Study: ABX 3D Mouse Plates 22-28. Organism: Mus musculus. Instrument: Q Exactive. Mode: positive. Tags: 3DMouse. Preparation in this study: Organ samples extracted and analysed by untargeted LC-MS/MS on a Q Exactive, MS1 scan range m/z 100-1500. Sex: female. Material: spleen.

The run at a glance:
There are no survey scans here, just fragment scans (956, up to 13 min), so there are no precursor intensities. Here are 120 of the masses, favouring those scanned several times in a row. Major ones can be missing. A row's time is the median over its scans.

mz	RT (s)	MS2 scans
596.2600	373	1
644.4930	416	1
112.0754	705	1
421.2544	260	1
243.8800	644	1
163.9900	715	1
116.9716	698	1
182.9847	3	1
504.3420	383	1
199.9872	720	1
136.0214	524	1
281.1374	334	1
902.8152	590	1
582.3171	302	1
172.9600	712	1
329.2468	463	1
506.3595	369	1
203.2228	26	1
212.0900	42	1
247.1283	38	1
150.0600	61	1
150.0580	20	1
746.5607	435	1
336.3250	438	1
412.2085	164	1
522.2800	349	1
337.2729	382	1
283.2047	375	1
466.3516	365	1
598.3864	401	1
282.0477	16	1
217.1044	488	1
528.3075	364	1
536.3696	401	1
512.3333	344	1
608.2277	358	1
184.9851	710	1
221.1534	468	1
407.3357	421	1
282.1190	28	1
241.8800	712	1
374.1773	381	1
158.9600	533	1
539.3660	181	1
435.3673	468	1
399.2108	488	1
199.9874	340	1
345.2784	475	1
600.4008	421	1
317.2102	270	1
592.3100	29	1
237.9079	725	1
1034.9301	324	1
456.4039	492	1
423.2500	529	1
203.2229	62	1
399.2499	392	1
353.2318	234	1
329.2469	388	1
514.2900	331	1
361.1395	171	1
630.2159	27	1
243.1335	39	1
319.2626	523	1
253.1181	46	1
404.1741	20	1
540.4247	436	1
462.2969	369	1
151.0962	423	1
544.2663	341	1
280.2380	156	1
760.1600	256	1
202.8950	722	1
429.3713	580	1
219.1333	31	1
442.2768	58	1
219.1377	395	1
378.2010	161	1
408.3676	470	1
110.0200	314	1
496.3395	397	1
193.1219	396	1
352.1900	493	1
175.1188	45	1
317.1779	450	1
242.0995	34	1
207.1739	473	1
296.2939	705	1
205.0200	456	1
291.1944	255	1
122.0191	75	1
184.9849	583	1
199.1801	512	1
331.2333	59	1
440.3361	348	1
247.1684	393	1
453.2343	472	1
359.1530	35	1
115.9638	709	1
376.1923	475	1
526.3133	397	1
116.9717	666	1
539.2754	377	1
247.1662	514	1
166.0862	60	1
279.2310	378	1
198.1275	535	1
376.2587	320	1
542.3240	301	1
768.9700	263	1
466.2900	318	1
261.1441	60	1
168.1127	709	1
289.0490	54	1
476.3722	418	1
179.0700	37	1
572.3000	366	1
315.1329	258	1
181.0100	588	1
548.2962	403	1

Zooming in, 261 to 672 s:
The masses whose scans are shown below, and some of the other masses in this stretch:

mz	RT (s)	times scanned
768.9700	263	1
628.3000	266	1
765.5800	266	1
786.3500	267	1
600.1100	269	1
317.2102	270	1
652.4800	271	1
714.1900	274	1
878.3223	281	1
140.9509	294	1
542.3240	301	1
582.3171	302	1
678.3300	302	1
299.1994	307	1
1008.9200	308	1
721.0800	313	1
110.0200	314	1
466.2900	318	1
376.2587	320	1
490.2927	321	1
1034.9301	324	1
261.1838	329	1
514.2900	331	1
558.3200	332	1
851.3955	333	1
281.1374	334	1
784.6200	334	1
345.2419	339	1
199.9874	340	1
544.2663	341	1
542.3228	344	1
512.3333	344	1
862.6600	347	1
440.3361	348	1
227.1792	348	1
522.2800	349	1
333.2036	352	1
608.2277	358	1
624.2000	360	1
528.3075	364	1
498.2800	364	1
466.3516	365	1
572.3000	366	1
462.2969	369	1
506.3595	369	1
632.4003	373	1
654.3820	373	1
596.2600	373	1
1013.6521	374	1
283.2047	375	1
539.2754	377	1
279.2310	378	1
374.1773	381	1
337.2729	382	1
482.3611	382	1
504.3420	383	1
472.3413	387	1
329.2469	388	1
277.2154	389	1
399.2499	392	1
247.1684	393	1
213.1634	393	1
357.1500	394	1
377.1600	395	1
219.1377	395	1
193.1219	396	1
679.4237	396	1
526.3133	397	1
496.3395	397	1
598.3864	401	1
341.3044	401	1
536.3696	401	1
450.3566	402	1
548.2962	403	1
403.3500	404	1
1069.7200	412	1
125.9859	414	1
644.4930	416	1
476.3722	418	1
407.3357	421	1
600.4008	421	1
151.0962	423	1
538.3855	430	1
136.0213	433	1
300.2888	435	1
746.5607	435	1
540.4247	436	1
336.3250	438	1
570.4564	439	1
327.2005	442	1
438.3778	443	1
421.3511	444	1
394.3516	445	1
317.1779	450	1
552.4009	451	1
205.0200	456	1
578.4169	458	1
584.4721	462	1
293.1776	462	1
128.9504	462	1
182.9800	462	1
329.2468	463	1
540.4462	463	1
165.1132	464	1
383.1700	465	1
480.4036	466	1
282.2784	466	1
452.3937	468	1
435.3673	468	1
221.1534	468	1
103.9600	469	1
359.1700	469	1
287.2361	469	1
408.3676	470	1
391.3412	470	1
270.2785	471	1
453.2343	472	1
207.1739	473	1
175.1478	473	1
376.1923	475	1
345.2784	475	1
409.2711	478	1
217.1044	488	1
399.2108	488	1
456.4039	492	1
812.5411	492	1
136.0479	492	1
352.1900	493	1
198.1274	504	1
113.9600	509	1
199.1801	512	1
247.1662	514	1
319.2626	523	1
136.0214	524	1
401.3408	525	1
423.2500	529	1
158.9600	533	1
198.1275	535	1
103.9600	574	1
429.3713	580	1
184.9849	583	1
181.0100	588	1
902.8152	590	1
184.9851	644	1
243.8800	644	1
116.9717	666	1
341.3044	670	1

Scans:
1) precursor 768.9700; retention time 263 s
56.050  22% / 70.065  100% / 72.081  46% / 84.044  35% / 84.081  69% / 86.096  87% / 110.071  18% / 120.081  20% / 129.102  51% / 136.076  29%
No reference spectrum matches. No formula scored well. By mass alone: 136.076 C8H10NO+, 129.102 C6H13N2O+, 120.081 C8H10N+, 110.071 C5H8N3+, 86.096 C5H12N+, 84.081 C5H10N+, 84.044 C4H6NO+, 72.081 C4H10N+, 70.065 C4H8N+, 56.050 C3H6N+. Often a marker: 136.076 (tyrosine immonium), 120.081 (phenylalanine immonium), 110.071 (histidine immonium); isomers are possible.

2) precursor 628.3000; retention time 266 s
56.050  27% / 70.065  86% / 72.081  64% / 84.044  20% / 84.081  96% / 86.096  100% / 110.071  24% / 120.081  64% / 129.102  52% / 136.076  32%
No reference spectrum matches. Tentative formulas, best first: C36H42N3O7+, score 0.10. By mass alone: 136.076 C8H10NO+, 129.102 C6H13N2O+, 120.081 C8H10N+, 110.071 C5H8N3+, 86.096 C5H12N+, 84.081 C5H10N+, 84.044 C4H6NO+, 72.081 C4H10N+, 70.065 C4H8N+, 56.050 C3H6N+. Often a marker: 136.076 (tyrosine immonium), 120.081 (phenylalanine immonium), 110.071 (histidine immonium); isomers are possible.

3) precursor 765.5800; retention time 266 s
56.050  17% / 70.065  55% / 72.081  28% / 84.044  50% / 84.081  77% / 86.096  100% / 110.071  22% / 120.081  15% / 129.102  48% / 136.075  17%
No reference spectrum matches. No formula scored well. By mass alone: 136.075 C8H10NO+, 129.102 C6H13N2O+, 120.081 C8H10N+, 110.071 C5H8N3+, 86.096 C5H12N+, 84.081 C5H10N+, 84.044 C4H6NO+, 72.081 C4H10N+, 70.065 C4H8N+, 56.050 C3H6N+. Often a marker: 136.075 (tyrosine immonium), 120.081 (phenylalanine immonium), 110.071 (histidine immonium); isomers are possible.

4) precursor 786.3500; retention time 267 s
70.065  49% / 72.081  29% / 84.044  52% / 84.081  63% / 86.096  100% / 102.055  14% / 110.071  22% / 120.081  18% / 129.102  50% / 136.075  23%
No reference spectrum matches. No formula scored well. By mass alone: 136.075 C8H10NO+, 129.102 C6H13N2O+, 120.081 C8H10N+, 110.071 C5H8N3+, 102.055 C4H8NO2+, 86.096 C5H12N+, 84.081 C5H10N+, 84.044 C4H6NO+, 72.081 C4H10N+, 70.065 C4H8N+. Often a marker: 136.075 (tyrosine immonium), 120.081 (phenylalanine immonium), 110.071 (histidine immonium); isomers are possible.

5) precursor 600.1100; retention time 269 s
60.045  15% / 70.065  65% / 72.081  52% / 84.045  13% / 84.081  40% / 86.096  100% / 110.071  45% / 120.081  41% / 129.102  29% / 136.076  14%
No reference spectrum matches. No formula scored well. By mass alone: 136.076 C8H10NO+, 129.102 C6H13N2O+, 120.081 C8H10N+, 110.071 C5H8N3+, 86.096 C5H12N+, 84.081 C5H10N+, 84.045 C4H6NO+, 72.081 C4H10N+, 70.065 C4H8N+, 60.045 C2H6NO+. Often a marker: 120.081 (phenylalanine immonium), 110.071 (histidine immonium), 86.096 (leucine or isoleucine immonium); isomers are possible.

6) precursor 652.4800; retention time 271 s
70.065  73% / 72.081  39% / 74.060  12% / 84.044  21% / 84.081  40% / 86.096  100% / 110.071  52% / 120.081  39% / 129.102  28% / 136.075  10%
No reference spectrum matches. No formula scored well. By mass alone: 136.075 C8H10NO+, 129.102 C6H13N2O+, 120.081 C8H10N+, 110.071 C5H8N3+, 86.096 C5H12N+, 84.081 C5H10N+, 84.044 C4H6NO+, 74.060 C3H8NO+, 72.081 C4H10N+, 70.065 C4H8N+. Often a marker: 120.081 (phenylalanine immonium), 110.071 (histidine immonium), 86.096 (leucine or isoleucine immonium); isomers are possible.

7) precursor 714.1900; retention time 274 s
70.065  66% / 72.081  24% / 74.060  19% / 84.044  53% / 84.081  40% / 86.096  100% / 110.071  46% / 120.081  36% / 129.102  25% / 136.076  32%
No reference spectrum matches. No formula scored well. By mass alone: 136.076 C8H10NO+, 129.102 C6H13N2O+, 120.081 C8H10N+, 110.071 C5H8N3+, 86.096 C5H12N+, 84.081 C5H10N+, 84.044 C4H6NO+, 74.060 C3H8NO+, 72.081 C4H10N+, 70.065 C4H8N+. Often a marker: 136.076 (tyrosine immonium), 120.081 (phenylalanine immonium), 110.071 (histidine immonium); isomers are possible.

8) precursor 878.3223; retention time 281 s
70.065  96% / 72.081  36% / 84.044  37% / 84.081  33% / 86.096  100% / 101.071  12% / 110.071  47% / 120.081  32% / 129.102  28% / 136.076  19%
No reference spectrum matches. No formula scored well. By mass alone: 136.076 C8H10NO+, 129.102 C6H13N2O+, 120.081 C8H10N+, 110.071 C5H8N3+, 101.071 C4H9N2O+, 86.096 C5H12N+, 84.081 C5H10N+, 84.044 C4H6NO+, 72.081 C4H10N+, 70.065 C4H8N+. Often a marker: 136.076 (tyrosine immonium), 120.081 (phenylalanine immonium), 110.071 (histidine immonium); isomers are possible.

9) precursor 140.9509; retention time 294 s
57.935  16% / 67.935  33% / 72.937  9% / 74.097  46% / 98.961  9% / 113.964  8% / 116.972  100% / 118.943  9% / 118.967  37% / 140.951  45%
Reads as inorganic or metal-containing ion.

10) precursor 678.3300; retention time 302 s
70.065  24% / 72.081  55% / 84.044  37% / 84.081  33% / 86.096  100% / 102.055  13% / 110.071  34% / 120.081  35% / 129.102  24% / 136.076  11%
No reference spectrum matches. No formula scored well. By mass alone: 136.076 C8H10NO+, 129.102 C6H13N2O+, 120.081 C8H10N+, 110.071 C5H8N3+, 102.055 C4H8NO2+, 86.096 C5H12N+, 84.081 C5H10N+, 84.044 C4H6NO+, 72.081 C4H10N+, 70.065 C4H8N+. Often a marker: 120.081 (phenylalanine immonium), 110.071 (histidine immonium), 86.096 (leucine or isoleucine immonium); isomers are possible.

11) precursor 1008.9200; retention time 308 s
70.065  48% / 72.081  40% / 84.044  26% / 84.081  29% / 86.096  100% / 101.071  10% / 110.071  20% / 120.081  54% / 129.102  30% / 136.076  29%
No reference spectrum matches. No formula scored well. By mass alone: 136.076 C8H10NO+, 129.102 C6H13N2O+, 120.081 C8H10N+, 110.071 C5H8N3+, 101.071 C4H9N2O+, 86.096 C5H12N+, 84.081 C5H10N+, 84.044 C4H6NO+, 72.081 C4H10N+, 70.065 C4H8N+. Often a marker: 136.076 (tyrosine immonium), 120.081 (phenylalanine immonium), 110.071 (histidine immonium); isomers are possible.

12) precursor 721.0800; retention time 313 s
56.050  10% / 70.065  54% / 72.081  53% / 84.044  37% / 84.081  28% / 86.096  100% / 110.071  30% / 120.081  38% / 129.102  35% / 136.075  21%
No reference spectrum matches. No formula scored well. By mass alone: 120.081 C8H10N+, 110.071 C5H8N3+, 86.096 C5H12N+, 84.081 C5H10N+, 84.044 C4H6NO+, 72.081 C4H10N+, 70.065 C4H8N+, 56.050 C3H6N+. Often a marker: 120.081 (phenylalanine immonium), 110.071 (histidine immonium), 86.096 (leucine or isoleucine immonium); isomers are possible.

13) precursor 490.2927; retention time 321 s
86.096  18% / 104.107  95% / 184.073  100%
C24H45NO7P+; most likely C24H44NO7P as [M+H]+. No structure assigned. Likely class: Glycerophospholipids.
Assigned peaks:
86.096: C5H12N+
104.107: C5H14NO+
184.073: C5H15NO4P+

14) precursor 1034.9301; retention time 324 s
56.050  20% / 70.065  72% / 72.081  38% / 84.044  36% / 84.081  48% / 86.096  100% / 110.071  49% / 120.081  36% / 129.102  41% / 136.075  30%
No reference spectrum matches. No formula scored well. By mass alone: 136.075 C8H10NO+, 129.102 C6H13N2O+, 120.081 C8H10N+, 110.071 C5H8N3+, 86.096 C5H12N+, 84.081 C5H10N+, 84.044 C4H6NO+, 72.081 C4H10N+, 70.065 C4H8N+, 56.050 C3H6N+. Often a marker: 136.075 (tyrosine immonium), 120.081 (phenylalanine immonium), 110.071 (histidine immonium); isomers are possible.

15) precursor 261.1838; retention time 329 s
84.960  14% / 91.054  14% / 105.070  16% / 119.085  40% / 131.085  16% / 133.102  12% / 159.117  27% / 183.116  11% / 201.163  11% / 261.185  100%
Precursor ion composition C17H25O2+; no structure assigned.
Assigned peaks:
91.054: C7H7+
105.070: C8H9+
119.085: C9H11+
131.085: C10H11+
133.102: C10H13+
159.117: C12H15+
183.116: C14H15+
201.163: C15H21+ (loss of C2H4O2)
261.185: C17H25O2+ (precursor)

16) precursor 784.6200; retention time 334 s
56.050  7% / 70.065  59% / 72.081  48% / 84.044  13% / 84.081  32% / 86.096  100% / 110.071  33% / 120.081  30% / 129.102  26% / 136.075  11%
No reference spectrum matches. No formula scored well. By mass alone: 136.075 C8H10NO+, 129.102 C6H13N2O+, 120.081 C8H10N+, 110.071 C5H8N3+, 86.096 C5H12N+, 84.081 C5H10N+, 84.044 C4H6NO+, 72.081 C4H10N+, 70.065 C4H8N+, 56.050 C3H6N+. Often a marker: 120.081 (phenylalanine immonium), 110.071 (histidine immonium), 84.081 (lysine or pipecolate immonium); isomers are possible.

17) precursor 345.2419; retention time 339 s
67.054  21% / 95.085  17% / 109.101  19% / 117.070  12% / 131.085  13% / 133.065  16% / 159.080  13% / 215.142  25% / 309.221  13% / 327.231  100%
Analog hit: prostaglandin J2 | CCCCCC(O)C=CC1=C(C=CCCCCC(=O)O)CCC1=O | [M+H-H2O]+ | delta +28.0313 | +C2H4. That gives C22H33O3+. The scaffold is a hypothesis.
Assigned peaks:
67.054: C5H7+
95.085: C7H11+
109.101: C8H13+
117.070: C9H9+
131.085: C10H11+
133.065: C9H9O+
159.080: C11H11O+
215.142: C15H19O+
309.221: C22H29O+ (loss of 2 H2O)
327.231: C22H31O2+ (loss of H2O)

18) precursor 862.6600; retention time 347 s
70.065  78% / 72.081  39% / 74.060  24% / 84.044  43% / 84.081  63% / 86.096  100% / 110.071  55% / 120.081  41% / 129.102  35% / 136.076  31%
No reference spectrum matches. No formula scored well. By mass alone: 136.076 C8H10NO+, 129.102 C6H13N2O+, 120.081 C8H10N+, 110.071 C5H8N3+, 86.096 C5H12N+, 84.081 C5H10N+, 84.044 C4H6NO+, 74.060 C3H8NO+, 72.081 C4H10N+, 70.065 C4H8N+. Often a marker: 136.076 (tyrosine immonium), 120.081 (phenylalanine immonium), 110.071 (histidine immonium); isomers are possible.

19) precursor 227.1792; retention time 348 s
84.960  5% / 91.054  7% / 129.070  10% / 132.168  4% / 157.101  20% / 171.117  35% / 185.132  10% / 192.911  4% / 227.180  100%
The ion is C17H23+.
Assigned peaks:
91.054: C7H7+
129.070: C10H9+ (loss of C7H14)
157.101: C12H13+ (loss of C5H10)
171.117: C13H15+ (loss of C4H8)
185.132: C14H17+ (loss of C3H6)
227.180: C17H23+ (precursor)
Candidates for C17H24O [M+H-H2O]+, with the chance of each:
Cc1ccc2c(c1)CCC(C)(O)CCC1(C)CC21 0.09
1,1,4a,6-tetramethyl-3,4,9,9a-tetrahydro-2H-fluoren-9-ol, Cc1ccc2c(c1)C1(C)CCCC(C)(C)C1C2O 0.06
CC1(C)CCC(C)(C)c2cc3c(cc21)CCC3O 0.05
not listed 0.80

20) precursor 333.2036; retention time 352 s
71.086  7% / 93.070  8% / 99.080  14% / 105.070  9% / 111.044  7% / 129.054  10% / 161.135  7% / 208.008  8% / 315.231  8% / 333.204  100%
The ion is C18H30NaO4+. This ion alone may not settle the call.
Assigned peaks:
71.086: C5H11+
93.070: C7H9+
99.080: C6H11O+
105.070: C8H9+
111.044: C6H7O2+
129.054: C6H9O3+
333.204: C18H30NaO4+ (precursor)

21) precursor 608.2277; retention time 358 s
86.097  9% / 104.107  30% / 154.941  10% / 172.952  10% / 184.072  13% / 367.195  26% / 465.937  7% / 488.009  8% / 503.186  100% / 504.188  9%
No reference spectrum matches. No formula scored well. By mass alone: 104.107 C5H14NO+, 86.097 C5H12N+. Often a marker: 104.107 (choline); isomers are possible.

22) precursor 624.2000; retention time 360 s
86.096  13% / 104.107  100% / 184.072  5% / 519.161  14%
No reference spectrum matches. No formula scored well. By mass alone: 104.107 C5H14NO+, 86.096 C5H12N+. Often a marker: 104.107 (choline); isomers are possible.

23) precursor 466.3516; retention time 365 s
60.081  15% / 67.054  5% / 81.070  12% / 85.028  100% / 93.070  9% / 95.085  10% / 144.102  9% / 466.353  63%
Lipid: CAR 20:3;O (C27H47NO5, [M+H]+).
Assigned peaks:
60.081: C3H10N+
67.054: C5H7+
81.070: C6H9+
85.028: C4H5O2+
93.070: C7H9+
95.085: C7H11+
144.102: C7H14NO2+
466.353: C27H48NO5+ (precursor)

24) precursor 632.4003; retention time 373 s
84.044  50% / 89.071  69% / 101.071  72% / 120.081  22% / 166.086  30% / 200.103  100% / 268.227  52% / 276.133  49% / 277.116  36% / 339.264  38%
[M+H]+ of C33H53N5O7; probably CCCCCCCCCCCCCC(=O)NCC(=O)NC(C)C(=O)NC(CCC(N)=O)C(=O)NC(Cc1ccccc1)C(=O)O or a near isomer.
Assigned peaks:
84.044: C4H6NO+
89.071: C3H9N2O+
101.071: C4H9N2O+
120.081: C8H10N+
166.086: C9H12NO2+
200.103: C8H14N3O3+
268.227: C16H30NO2+
276.133: C14H18N3O3+
339.264: C19H35N2O3+

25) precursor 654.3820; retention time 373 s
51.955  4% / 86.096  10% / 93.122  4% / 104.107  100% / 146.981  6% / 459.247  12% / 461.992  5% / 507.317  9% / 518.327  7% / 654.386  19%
Elutes with scan 24, and together they fit one molecule, C33H53N5O7, as [M+H]+ there and [M+Na]+ here. [M+Na]+ of C33H53N5O7; a weak lead is CCCCCCCCCCCCCC(=O)NCC(=O)NC(C)C(=O)NC(CCC(N)=O)C(=O)NC(Cc1ccccc1)C(=O)O or something close to it. This ion alone may not settle the call.
Assigned peaks:
86.096: C5H12N+
104.107: C5H14NO+
654.386: C33H53N5NaO7+ (precursor)

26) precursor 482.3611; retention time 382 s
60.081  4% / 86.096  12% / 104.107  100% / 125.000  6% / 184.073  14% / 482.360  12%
Lipid LPC O-16:0 (C24H52NO6P, [M+H]+), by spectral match. The spectrum gives chain length, not branching or attachment site. Class: ether lysophosphatidylcholine.
Assigned peaks:
60.081: C3H10N+
86.096: C5H12N+
104.107: C5H14NO+
125.000: C2H6O4P+
184.073: C5H15NO4P+
482.360: C24H53NO6P+ (precursor)

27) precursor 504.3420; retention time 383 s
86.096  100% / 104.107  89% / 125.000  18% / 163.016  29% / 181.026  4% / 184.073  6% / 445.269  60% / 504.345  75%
Elutes with scan 26, and together they fit one molecule, C24H52NO6P, as [M+H]+ there and [M+Na]+ here. So this ion is probably C24H52NNaO6P+.
Assigned peaks:
86.096: C5H12N+
104.107: C5H14NO+
445.269: C21H43NaO6P+ (loss of C3H9N)
504.345: C24H52NNaO6P+ (precursor)

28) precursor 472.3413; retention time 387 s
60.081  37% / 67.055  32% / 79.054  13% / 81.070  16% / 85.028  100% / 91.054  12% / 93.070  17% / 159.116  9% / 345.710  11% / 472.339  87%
The ion is C29H46NO4+. Likely class: Fatty Acyls.
Assigned peaks:
60.081: C3H10N+
67.055: C5H7+
79.054: C6H7+
81.070: C6H9+
85.028: C4H5O2+
91.054: C7H7+
93.070: C7H9+
159.116: C12H15+
472.339: C29H46NO4+ (precursor)

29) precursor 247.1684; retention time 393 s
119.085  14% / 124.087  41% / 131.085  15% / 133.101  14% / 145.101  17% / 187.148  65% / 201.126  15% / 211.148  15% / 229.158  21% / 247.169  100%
The ion is C16H23O2+.
Assigned peaks:
119.085: C9H11+
131.085: C10H11+
133.101: C10H13+
145.101: C11H13+
187.148: C14H19+ (loss of C2H4O2)
201.126: C14H17O+ (loss of C2H6O)
211.148: C16H19+ (loss of 2 H2O)
229.158: C16H21O+ (loss of H2O)
247.169: C16H23O2+ (precursor)

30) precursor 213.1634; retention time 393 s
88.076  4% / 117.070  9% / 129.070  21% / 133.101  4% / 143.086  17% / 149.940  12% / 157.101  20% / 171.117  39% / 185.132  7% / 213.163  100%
Ion formula probably C16H21+. May be an in-source fragment.
Assigned peaks:
117.070: C9H9+ (loss of C7H12)
129.070: C10H9+ (loss of C6H12)
133.101: C10H13+ (loss of C6H8)
143.086: C11H11+ (loss of C5H10)
157.101: C12H13+ (loss of C4H8)
171.117: C13H15+ (loss of C3H6)
185.132: C14H17+ (loss of C2H4)
213.163: C16H21+ (precursor)

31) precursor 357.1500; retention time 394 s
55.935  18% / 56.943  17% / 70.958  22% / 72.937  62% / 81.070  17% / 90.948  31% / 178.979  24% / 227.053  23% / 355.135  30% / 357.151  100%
Reads as iron adduct ion (FeC17H32NOCl+).

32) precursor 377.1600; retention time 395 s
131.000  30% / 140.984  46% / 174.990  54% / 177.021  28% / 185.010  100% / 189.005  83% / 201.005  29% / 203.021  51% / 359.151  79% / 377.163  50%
Reads as metal adduct ion.

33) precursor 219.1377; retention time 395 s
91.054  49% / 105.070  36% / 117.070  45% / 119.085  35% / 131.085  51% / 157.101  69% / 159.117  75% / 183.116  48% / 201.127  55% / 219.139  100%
The ion is C14H19O2+.
Assigned peaks:
91.054: C7H7+
105.070: C8H9+
117.070: C9H9+
119.085: C9H11+
131.085: C10H11+ (loss of C4H8O2)
157.101: C12H13+ (loss of C2H6O2)
159.117: C12H15+ (loss of C2H4O2)
183.116: C14H15+ (loss of 2 H2O)
201.127: C14H17O+ (loss of H2O)
219.139: C14H19O2+ (precursor)

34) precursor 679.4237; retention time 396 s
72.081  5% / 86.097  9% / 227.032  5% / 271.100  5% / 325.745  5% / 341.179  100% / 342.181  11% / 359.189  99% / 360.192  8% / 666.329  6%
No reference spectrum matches. No formula scored well. By mass alone: 86.097 C5H12N+, 72.081 C4H10N+.

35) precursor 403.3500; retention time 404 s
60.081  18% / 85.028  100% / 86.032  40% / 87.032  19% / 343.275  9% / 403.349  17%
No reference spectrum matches. No formula scored well. By mass alone: 85.028 C4H5O2+, 60.081 C3H10N+. Often a marker: 85.028 (the acylcarnitine marker); isomers are possible.

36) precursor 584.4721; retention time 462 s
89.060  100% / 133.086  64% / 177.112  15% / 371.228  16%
[M+NH4]+ of C30H62O9; a weak lead is CCCCCCCCCCCCCCOCCOCCOCCOCCOCCOCCOCCOCCO or something close to it. Likely class: Organooxygen compounds.
Assigned peaks:
89.060: C4H9O2+
133.086: C6H13O3+
177.112: C8H17O4+
371.228: C16H35O9+

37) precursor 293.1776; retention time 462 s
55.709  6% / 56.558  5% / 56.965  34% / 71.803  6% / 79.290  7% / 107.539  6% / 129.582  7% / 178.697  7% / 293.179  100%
Reads as inorganic or metal-containing ion. This scan alone may not settle the call.

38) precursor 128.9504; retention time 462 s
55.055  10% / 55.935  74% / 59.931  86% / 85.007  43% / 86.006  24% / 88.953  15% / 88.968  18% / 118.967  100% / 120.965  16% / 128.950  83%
Reads as inorganic or metal-containing ion.

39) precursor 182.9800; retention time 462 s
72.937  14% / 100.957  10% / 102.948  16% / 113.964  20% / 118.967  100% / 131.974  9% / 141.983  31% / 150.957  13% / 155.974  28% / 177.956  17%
Reads as inorganic or metal-containing ion.

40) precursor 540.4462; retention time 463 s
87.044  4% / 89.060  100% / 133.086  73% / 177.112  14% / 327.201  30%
[M+NH4]+ of C28H58O8; a weak lead is CCCCCCCCCCCCCCOCCOCCOCCOCCOCCOCCOCCO or something close to it. Likely class: Organooxygen compounds.
Assigned peaks:
87.044: C4H7O2+
327.201: C14H31O8+

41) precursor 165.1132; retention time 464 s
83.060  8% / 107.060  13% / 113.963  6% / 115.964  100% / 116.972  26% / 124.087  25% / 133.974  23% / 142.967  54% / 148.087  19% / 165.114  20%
Ion formula probably C8H13N4+. Much of the strong signal is not assigned to this ion.

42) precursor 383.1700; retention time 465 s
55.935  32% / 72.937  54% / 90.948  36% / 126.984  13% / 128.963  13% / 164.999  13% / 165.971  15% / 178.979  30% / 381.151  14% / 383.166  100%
Reads as iron adduct ion (FeC13H33N3O6+).

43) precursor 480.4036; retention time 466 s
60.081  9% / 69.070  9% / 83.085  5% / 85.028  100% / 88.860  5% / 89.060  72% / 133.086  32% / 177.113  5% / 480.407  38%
The ion is C29H54NO4+. Likely class: Fatty Acyls. This scan alone may not settle the call.
Assigned peaks:
60.081: C3H10N+
69.070: C5H9+
83.085: C6H11+
85.028: C4H5O2+
480.407: C29H54NO4+ (precursor)

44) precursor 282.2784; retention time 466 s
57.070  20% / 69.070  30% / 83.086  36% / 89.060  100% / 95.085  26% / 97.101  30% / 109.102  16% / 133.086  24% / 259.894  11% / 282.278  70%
The ion is C18H36NO+. Likely class: Fatty Acyls.
Assigned peaks:
57.070: C4H9+
69.070: C5H9+
83.086: C6H11+
95.085: C7H11+
97.101: C7H13+
109.102: C8H13+
282.278: C18H36NO+ (precursor)

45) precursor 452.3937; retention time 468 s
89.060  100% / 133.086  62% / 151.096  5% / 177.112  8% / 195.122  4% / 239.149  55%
[M+NH4]+ of C24H50O6; probably CCCCCCCCCCCCCCOCCOCCOCCOCCOCCO or a near isomer. Likely class: Organooxygen compounds.
Assigned peaks:
151.096: C6H15O4+
195.122: C8H19O5+
239.149: C10H23O6+

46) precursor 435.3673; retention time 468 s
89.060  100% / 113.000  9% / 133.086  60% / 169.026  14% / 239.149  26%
Comes out with scan 45, and the two masses fit one molecule, C24H50O6, as [M+NH4]+ there and [M+H]+ here. [M+H]+ of C24H50O6; a weak lead is CCCCCCCCCCCCCCOCCOCCOCCOCCOCCO or something close to it.
Assigned peaks:
239.149: C10H23O6+

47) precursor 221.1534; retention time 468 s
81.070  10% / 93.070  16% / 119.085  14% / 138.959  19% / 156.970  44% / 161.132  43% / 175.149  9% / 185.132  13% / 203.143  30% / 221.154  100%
The ion is C14H21O2+.
Assigned peaks:
81.070: C6H9+
93.070: C7H9+
119.085: C9H11+
161.132: C12H17+ (loss of C2H4O2)
175.149: C13H19+ (loss of CH2O2)
185.132: C14H17+ (loss of 2 H2O)
203.143: C14H19O+ (loss of H2O)
221.154: C14H21O2+ (precursor)

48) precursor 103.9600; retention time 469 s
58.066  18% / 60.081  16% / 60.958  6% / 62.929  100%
Reads as inorganic or metal-containing ion. This scan alone may not settle the call.

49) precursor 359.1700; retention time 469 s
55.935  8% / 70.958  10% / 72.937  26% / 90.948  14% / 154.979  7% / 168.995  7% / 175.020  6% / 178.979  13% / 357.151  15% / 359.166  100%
Reads as iron adduct ion (FeC17H35O2S+).

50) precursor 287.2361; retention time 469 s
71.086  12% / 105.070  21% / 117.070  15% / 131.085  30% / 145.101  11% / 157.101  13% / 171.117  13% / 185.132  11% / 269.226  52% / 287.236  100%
C20H31O+; most likely C20H32O2 as [M+H-H2O]+. No structure assigned.
Assigned peaks:
71.086: C5H11+
105.070: C8H9+
117.070: C9H9+
131.085: C10H11+
145.101: C11H13+
157.101: C12H13+
171.117: C13H15+
185.132: C14H17+
269.226: C20H29+ (loss of H2O)
287.236: C20H31O+ (precursor)

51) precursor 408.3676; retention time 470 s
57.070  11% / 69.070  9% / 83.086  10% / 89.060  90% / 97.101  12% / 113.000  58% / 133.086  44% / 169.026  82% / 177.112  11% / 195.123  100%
Ion formula probably C22H50NO5+. Likely class: Organooxygen compounds.
Assigned peaks:
57.070: C4H9+
69.070: C5H9+
83.086: C6H11+
97.101: C7H13+
195.123: C8H19O5+
Candidates for C22H46O5 [M+NH4]+, with the chance of each:
2-[2-[2-(2-tetradecoxyethoxy)ethoxy]ethoxy]ethanol, CCCCCCCCCCCCCCOCCOCCOCCOCCO 0.28
CCCCCCCCCCCCC(C)OCCOCCOCCOCCO (in silico) 0.03
not listed 0.69

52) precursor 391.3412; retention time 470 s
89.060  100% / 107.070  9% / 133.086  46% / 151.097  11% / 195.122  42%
[M+H]+ of C22H46O5; probably 2-[2-[2-(2-tetradecoxyethoxy)ethoxy]ethoxy]ethanol, CCCCCCCCCCCCCCOCCOCCOCCOCCO or a near isomer. Likely class: Organooxygen compounds.
Assigned peaks:
107.070: C4H11O3+
151.097: C6H15O4+
195.122: C8H19O5+

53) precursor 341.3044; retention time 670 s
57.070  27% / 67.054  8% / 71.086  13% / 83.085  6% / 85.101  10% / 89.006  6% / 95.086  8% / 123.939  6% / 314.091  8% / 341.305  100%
Likely the lipid MG 18:0 (C21H42O4, [M+H-H2O]+).
Assigned peaks:
57.070: C4H9+
67.054: C5H7+
71.086: C5H11+
83.085: C6H11+
85.101: C6H13+
95.086: C7H11+
341.305: C21H41O3+ (precursor)

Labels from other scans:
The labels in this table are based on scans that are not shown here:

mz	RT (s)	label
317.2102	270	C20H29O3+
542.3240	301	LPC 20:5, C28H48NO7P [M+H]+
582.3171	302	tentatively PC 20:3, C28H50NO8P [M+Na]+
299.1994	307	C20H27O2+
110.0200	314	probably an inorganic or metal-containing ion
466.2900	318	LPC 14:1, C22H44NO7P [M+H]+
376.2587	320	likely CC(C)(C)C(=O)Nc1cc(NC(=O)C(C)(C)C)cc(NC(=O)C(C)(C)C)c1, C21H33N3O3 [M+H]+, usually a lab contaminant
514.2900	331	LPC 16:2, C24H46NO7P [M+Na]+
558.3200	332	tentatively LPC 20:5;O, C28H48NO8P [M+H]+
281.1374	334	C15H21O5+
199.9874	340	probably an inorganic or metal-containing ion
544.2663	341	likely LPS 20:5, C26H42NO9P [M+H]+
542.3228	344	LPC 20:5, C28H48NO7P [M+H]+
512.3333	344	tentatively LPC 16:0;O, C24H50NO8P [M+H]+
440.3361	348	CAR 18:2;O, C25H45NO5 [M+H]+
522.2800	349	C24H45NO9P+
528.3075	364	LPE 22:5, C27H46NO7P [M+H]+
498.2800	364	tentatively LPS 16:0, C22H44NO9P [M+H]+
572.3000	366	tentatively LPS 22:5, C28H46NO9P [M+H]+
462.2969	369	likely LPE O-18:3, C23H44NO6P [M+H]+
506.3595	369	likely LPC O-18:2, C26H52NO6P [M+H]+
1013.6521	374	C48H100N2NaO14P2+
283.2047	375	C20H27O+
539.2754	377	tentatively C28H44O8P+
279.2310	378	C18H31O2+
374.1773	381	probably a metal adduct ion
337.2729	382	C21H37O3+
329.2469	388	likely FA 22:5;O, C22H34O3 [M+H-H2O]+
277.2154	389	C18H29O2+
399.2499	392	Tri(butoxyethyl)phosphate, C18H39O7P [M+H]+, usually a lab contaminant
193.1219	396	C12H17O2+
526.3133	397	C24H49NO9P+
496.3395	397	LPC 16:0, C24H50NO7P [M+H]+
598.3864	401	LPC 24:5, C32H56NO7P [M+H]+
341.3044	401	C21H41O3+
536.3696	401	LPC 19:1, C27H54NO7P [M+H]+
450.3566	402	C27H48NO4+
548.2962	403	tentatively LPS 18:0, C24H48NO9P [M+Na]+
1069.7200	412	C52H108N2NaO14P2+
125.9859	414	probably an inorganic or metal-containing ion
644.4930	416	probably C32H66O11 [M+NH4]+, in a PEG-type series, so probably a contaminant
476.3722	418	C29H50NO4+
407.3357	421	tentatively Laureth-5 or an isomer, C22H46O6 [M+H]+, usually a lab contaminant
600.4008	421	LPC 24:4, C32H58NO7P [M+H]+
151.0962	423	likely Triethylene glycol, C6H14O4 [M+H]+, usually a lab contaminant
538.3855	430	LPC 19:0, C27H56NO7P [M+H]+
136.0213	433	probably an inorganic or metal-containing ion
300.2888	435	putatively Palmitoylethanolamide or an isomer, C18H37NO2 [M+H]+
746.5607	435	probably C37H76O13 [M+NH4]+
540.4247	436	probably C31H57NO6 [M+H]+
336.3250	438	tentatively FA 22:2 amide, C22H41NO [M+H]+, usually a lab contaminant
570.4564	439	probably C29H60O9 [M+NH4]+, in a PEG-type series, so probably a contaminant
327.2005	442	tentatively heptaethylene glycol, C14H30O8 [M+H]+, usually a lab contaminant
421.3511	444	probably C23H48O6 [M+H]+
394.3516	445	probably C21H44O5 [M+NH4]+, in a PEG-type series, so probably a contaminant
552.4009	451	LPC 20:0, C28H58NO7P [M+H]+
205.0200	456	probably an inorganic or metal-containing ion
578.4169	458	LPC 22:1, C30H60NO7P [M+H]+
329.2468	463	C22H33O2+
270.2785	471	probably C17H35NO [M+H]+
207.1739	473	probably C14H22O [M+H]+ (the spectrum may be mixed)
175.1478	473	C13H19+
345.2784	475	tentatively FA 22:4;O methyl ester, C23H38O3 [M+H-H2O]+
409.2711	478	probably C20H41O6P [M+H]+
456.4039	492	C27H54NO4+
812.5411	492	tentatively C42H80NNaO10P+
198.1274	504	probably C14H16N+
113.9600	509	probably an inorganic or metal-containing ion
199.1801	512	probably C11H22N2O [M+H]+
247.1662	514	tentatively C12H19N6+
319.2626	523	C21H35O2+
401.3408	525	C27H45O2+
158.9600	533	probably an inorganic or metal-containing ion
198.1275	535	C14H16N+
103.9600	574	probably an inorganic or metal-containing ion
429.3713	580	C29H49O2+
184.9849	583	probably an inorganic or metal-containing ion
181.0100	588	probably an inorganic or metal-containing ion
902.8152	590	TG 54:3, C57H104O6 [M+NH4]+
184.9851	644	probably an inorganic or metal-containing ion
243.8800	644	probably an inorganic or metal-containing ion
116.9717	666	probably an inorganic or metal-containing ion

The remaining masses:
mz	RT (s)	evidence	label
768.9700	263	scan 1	unassigned
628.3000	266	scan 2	unassigned
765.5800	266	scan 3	unassigned
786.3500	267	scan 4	unassigned
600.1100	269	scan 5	unassigned
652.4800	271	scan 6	unassigned
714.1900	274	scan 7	unassigned
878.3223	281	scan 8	unassigned
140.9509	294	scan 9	probably an inorganic or metal-containing ion
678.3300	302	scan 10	unassigned
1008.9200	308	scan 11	unassigned
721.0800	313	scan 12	unassigned
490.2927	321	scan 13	probably C24H44NO7P [M+H]+
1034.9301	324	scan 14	unassigned
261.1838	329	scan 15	C17H25O2+
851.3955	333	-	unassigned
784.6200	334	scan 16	unassigned
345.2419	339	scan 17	C22H33O3+
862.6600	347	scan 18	unassigned
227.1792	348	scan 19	C17H23+
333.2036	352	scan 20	probably C18H30NaO4+
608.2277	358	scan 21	unassigned
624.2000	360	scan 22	unassigned
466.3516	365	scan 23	CAR 20:3;O, C27H47NO5 [M+H]+
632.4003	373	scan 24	likely CCCCCCCCCCCCCC(=O)NCC(=O)NC(C)C(=O)NC(CCC(N)=O)C(=O)NC(Cc1ccccc1)C(=O)O or an isomer, C33H53N5O7 [M+H]+
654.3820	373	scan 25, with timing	probably [M+Na]+ of the molecule that gives 632.4003 (C33H53N5O7)
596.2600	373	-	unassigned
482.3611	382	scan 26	putatively LPC O-16:0, C24H52NO6P [M+H]+
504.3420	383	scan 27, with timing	probably [M+Na]+ of the molecule that gives 482.3611 (putatively LPC O-16:0)
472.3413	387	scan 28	C29H46NO4+
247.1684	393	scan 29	C16H23O2+
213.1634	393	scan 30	tentatively C16H21+
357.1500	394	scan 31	probably an iron adduct ion
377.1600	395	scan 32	probably a metal adduct ion
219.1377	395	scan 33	C14H19O2+
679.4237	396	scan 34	unassigned
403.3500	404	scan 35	unassigned
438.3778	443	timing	probably [M+NH4]+ of the molecule that gives 421.3511 (C23H48O6)
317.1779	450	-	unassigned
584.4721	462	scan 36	tentatively CCCCCCCCCCCCCCOCCOCCOCCOCCOCCOCCOCCOCCO or an isomer, C30H62O9 [M+NH4]+, usually a lab contaminant
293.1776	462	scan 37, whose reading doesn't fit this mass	unassigned
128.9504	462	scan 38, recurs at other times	probably an inorganic or metal-containing ion (perhaps background, or a peak's tail)
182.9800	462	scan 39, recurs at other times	probably an inorganic or metal-containing ion (perhaps background, or a peak's tail)
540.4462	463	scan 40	tentatively CCCCCCCCCCCCCCOCCOCCOCCOCCOCCOCCOCCO or an isomer, C28H58O8 [M+NH4]+, usually a lab contaminant
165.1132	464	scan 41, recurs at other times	tentatively C8H13N4+ (the spectrum may be mixed) (perhaps background, or a peak's tail)
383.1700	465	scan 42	probably an iron adduct ion
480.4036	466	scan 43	probably C29H54NO4+
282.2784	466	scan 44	C18H36NO+
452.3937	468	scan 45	likely CCCCCCCCCCCCCCOCCOCCOCCOCCOCCO or an isomer, C24H50O6 [M+NH4]+, usually a lab contaminant
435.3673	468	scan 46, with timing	probably [M+H]+ of the molecule that gives 452.3937 (likely CCCCCCCCCCCCCCOCCOCCOCCOCCOCCO or an isomer), usually a lab contaminant
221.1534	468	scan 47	C14H21O2+
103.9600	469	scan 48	probably an inorganic or metal-containing ion
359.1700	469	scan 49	probably an iron adduct ion
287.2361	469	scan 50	probably C20H32O2 [M+H-H2O]+
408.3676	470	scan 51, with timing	probably [M+NH4]+ of the molecule that gives 391.3412 (C22H46O5), usually a lab contaminant
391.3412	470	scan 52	likely 2-[2-[2-(2-tetradecoxyethoxy)ethoxy]ethoxy]ethanol or an isomer, C22H46O5 [M+H]+, usually a lab contaminant
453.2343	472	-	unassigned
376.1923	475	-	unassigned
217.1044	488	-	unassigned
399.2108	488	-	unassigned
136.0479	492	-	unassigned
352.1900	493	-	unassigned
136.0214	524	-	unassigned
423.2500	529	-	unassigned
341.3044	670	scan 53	likely MG 18:0, C21H42O4 [M+H-H2O]+

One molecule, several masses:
- At 373 s, 2 masses probably come from one molecule, likely CCCCCCCCCCCCCC(=O)NCC(=O)NC(C)C(=O)NC(CCC(N)=O)C(=O)NC(Cc1ccccc1)C(=O)O or an isomer (C33H53N5O7): 632.4003 [M+H]+ and 654.3820 [M+Na]+.
- At 382 s, 2 masses probably come from one molecule, putatively LPC O-16:0 (C24H52NO6P): 482.3611 [M+H]+ and 504.3420 [M+Na]+.
- At 444 s, 2 masses probably come from one molecule, C23H48O6: 421.3511 [M+H]+ and 438.3778 [M+NH4]+.
- At 468 s, 2 masses probably come from one molecule, likely CCCCCCCCCCCCCCOCCOCCOCCOCCOCCO or an isomer (C24H50O6), usually a lab contaminant: 452.3937 [M+NH4]+ and 435.3673 [M+H]+.
- At 470 s, 2 masses probably come from one molecule, likely 2-[2-[2-(2-tetradecoxyethoxy)ethoxy]ethoxy]ethanol or an isomer (C22H46O5), usually a lab contaminant: 391.3412 [M+H]+ and 408.3676 [M+NH4]+.